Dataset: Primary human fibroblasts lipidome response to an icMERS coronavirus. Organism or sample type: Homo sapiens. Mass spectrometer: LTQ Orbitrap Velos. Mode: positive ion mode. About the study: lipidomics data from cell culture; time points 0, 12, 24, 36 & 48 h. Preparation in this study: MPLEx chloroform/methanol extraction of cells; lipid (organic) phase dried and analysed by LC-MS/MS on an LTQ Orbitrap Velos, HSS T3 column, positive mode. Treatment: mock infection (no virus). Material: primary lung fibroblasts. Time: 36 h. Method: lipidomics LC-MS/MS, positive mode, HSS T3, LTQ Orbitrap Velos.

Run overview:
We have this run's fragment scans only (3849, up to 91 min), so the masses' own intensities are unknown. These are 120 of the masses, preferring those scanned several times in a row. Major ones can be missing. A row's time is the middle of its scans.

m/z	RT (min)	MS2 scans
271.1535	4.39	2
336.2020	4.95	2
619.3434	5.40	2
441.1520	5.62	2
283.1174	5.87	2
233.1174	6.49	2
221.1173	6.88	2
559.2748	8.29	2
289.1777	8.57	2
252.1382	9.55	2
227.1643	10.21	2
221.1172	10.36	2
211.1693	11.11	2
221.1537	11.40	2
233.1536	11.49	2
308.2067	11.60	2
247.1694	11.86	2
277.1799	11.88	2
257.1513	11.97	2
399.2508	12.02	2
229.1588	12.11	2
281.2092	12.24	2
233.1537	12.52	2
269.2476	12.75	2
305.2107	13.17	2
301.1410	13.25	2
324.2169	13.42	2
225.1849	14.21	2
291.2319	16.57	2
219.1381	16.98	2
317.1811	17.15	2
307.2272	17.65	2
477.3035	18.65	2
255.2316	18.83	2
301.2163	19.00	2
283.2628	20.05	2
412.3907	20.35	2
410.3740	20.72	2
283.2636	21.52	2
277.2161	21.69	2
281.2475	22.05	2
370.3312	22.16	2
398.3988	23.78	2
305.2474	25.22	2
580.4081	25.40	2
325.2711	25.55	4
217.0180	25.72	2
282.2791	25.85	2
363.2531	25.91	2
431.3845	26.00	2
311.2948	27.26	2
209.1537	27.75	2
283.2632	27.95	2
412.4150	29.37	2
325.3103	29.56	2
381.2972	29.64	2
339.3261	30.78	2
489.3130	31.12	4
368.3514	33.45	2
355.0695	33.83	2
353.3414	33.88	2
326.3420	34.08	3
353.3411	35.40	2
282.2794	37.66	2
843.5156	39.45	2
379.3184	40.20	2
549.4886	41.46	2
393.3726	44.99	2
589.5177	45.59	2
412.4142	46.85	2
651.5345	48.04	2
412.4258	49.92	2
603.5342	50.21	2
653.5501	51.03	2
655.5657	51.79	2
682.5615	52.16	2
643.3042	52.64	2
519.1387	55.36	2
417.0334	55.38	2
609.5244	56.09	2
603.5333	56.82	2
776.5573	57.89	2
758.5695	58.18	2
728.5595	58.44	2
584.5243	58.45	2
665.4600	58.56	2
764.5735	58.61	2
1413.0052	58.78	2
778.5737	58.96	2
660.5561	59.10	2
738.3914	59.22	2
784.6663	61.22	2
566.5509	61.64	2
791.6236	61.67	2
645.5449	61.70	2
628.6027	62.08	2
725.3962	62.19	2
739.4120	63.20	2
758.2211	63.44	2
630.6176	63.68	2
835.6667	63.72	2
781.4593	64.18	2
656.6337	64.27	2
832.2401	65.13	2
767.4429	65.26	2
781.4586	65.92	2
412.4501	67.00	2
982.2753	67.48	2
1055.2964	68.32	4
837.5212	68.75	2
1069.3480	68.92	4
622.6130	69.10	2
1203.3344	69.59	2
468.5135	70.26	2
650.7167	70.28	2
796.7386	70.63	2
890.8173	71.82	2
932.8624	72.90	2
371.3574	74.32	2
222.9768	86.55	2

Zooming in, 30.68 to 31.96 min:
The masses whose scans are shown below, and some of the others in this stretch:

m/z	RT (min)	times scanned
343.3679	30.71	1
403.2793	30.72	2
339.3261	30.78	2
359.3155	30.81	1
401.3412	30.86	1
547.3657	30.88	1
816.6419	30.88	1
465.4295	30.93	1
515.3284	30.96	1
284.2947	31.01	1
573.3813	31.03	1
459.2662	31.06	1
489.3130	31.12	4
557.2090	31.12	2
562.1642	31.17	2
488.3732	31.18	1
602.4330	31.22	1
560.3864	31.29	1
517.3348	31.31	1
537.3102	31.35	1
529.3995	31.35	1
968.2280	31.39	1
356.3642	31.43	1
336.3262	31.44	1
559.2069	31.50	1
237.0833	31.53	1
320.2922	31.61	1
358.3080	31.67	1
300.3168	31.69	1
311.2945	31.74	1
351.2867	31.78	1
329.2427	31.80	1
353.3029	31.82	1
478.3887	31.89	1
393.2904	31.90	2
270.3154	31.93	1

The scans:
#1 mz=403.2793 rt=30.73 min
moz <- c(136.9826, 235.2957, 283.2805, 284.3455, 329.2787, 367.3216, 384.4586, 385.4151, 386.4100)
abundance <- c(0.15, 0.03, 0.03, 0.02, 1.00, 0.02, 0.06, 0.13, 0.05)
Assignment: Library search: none. Candidate ion formulas, none certain: C20H39N2O6+, score 0.14. Precursor loses C2H2O3 to 329.2787.

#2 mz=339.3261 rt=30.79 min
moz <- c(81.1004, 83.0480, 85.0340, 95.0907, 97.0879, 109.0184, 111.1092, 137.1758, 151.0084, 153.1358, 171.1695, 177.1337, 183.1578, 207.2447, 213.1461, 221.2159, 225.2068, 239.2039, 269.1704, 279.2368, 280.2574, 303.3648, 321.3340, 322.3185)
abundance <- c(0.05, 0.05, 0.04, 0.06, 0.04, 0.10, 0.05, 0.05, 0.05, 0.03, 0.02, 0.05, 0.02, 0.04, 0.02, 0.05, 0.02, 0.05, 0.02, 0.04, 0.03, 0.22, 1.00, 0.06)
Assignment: The ion is C22H43O2+. A better scan would help confirm this. Much of the strong signal is not assigned to this ion.

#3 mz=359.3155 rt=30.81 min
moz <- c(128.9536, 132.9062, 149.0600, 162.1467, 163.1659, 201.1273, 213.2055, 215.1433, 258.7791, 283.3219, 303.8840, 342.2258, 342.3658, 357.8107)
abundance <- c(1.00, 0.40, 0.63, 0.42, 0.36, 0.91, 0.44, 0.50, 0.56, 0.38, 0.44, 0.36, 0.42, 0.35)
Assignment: Tentative composition C21H43O4+. A better scan would help confirm this.

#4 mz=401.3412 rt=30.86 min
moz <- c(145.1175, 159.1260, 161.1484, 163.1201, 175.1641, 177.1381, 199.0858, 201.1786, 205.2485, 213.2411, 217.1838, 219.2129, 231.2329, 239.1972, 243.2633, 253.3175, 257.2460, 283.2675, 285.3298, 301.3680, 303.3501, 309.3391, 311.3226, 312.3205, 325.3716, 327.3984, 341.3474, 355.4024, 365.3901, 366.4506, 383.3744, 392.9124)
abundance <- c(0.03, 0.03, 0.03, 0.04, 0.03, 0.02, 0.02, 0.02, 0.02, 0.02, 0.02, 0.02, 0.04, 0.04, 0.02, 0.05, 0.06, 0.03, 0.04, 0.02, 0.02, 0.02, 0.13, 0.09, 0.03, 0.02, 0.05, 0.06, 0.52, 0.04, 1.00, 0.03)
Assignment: Tentative composition C27H45O2+. Much of the strong signal is not assigned to this ion.

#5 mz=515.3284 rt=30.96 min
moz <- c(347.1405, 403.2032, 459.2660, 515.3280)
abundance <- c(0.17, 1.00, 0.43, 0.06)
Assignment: Likely formula C31H47O4P ([M+H]+, ion C31H48O4P+).
Peaks: 515.3280 precursor | 459.2660 C27H40O4P+ | 403.2032 C23H32O4P+ | 347.1405 C19H24O4P+

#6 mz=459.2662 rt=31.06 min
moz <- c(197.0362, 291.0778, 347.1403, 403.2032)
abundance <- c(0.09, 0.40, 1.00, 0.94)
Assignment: Tentative composition C27H40O4P+.
Peaks: 403.2032 C23H32O4P+ | 347.1403 C19H24O4P+ | 291.0778 C15H16O4P+ | 197.0362 C9H10O3P+

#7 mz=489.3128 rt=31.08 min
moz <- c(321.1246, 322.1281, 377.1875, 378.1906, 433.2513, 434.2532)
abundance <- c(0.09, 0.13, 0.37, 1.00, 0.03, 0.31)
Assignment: The ion is C29H46O4P+. A better scan would help confirm this. Much of the strong signal is not assigned to this ion.

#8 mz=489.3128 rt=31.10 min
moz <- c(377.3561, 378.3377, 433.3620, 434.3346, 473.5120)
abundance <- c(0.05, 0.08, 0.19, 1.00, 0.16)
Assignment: The ion is C29H46O4P+. A better scan would help confirm this. Much of the strong signal is not assigned to this ion.

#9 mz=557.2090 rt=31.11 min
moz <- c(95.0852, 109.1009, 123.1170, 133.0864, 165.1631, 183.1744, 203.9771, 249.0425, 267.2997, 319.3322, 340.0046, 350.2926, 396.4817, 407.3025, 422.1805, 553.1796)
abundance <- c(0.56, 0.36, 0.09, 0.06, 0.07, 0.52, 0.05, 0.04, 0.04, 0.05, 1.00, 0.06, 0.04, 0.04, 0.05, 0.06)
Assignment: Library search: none. Formula: undetermined. Small ions: 165.1631 C12H21+, 133.0864 C6H13O3+, 123.1170 C9H15+, 109.1009 C8H13+, 95.0852 C7H11+.

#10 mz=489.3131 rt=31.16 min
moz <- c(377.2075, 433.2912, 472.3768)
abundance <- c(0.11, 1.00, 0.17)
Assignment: The ion is C29H46O4P+. A better scan would help confirm this. Much of the strong signal is not assigned to this ion.

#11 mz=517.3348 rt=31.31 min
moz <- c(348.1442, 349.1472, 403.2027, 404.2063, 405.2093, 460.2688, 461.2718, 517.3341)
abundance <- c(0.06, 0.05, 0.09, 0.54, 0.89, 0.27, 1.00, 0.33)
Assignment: Tentative composition C31H48O4P+. What was isolated is the M+2 isotope of that ion.

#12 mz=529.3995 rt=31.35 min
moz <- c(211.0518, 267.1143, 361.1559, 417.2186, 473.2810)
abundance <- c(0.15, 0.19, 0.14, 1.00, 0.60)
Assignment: Tentative composition C32H53N2O4+. This ion alone may not settle the call. Much of the strong signal is not assigned to this ion.

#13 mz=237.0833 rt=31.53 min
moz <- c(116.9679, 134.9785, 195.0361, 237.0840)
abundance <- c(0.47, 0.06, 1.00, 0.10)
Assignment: Reads as inorganic or metal-containing ion.

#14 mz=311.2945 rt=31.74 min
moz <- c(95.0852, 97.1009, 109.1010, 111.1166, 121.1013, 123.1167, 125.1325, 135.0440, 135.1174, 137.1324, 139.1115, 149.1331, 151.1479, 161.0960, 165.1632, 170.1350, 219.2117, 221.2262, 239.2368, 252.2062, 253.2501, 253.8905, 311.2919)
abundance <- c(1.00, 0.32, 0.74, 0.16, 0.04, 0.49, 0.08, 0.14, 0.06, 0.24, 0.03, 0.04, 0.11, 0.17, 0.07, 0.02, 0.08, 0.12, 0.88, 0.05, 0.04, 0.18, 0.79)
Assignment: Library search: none. Candidate ion formulas, none certain: C20H39O2+, score 0.89. Top candidate: [M+H]+ of C20H38O2. If C20H39O2+: fragments: 239.2368 C16H31O+, 221.2262 C16H29+, 165.1632 C12H21+, 151.1479 C11H19+, 149.1331 C11H17+, 137.1324 C10H17+, 135.1174 C10H15+, 125.1325 C9H17+, 123.1167 C9H15+, 121.1013 C9H13+, 111.1166 C8H15+, 109.1010 C8H13+, 97.1009 C7H13+, 95.0852 C7H11+.

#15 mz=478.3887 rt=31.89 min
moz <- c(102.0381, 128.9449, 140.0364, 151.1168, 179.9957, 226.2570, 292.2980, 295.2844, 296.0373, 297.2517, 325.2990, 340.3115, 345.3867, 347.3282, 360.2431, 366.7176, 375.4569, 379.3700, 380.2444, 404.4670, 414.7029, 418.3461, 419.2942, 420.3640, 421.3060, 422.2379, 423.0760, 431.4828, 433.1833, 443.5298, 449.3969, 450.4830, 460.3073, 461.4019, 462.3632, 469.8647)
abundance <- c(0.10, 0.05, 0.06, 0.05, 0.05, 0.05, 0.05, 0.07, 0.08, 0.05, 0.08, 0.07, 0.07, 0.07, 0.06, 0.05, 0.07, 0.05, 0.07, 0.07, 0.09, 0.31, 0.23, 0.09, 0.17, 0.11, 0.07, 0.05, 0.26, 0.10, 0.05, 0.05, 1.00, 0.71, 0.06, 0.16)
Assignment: Tentative composition C29H52NO4+. Much of the strong signal is not assigned to this ion.

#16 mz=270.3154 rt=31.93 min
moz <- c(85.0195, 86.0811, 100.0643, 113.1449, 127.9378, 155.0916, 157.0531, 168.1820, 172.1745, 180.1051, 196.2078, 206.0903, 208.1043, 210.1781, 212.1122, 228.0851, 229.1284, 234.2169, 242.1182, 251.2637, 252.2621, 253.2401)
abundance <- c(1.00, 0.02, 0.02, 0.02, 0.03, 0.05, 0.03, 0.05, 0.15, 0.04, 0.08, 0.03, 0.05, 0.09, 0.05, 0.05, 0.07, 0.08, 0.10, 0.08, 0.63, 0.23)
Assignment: Tentative composition C18H40N+. Much of the strong signal is not assigned to this ion.

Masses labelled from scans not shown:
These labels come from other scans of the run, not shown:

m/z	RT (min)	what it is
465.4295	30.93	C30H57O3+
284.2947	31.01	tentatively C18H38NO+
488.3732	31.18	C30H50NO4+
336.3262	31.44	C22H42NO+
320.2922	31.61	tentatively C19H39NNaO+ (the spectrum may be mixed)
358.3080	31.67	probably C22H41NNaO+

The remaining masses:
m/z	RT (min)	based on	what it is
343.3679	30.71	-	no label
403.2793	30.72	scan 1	no label
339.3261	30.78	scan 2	probably C22H43O2+ (the spectrum may be mixed)
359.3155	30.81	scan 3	tentatively C21H43O4+
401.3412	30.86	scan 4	tentatively C27H45O2+ (the spectrum may be mixed)
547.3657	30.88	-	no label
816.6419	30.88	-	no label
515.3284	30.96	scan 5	probably C31H47O4P [M+H]+
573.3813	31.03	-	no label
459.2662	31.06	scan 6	tentatively C27H40O4P+
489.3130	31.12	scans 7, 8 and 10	probably C29H46O4P+ (the spectrum may be mixed)
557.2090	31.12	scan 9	no label
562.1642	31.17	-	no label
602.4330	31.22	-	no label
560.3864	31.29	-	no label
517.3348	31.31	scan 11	perhaps an isotope peak of C31H48O4P+
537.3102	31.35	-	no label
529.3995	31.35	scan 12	tentatively C32H53N2O4+ (the spectrum may be mixed)
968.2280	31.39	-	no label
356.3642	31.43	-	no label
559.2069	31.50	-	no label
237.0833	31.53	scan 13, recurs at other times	probably an inorganic or metal-containing ion (perhaps background, or a peak's tail)
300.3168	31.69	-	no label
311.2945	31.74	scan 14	no label
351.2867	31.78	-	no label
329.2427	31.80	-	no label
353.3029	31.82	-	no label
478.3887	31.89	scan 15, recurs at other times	tentatively C29H52NO4+ (the spectrum may be mixed) (perhaps background, or a peak's tail)
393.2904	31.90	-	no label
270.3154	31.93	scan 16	tentatively C18H40N+ (the spectrum may be mixed)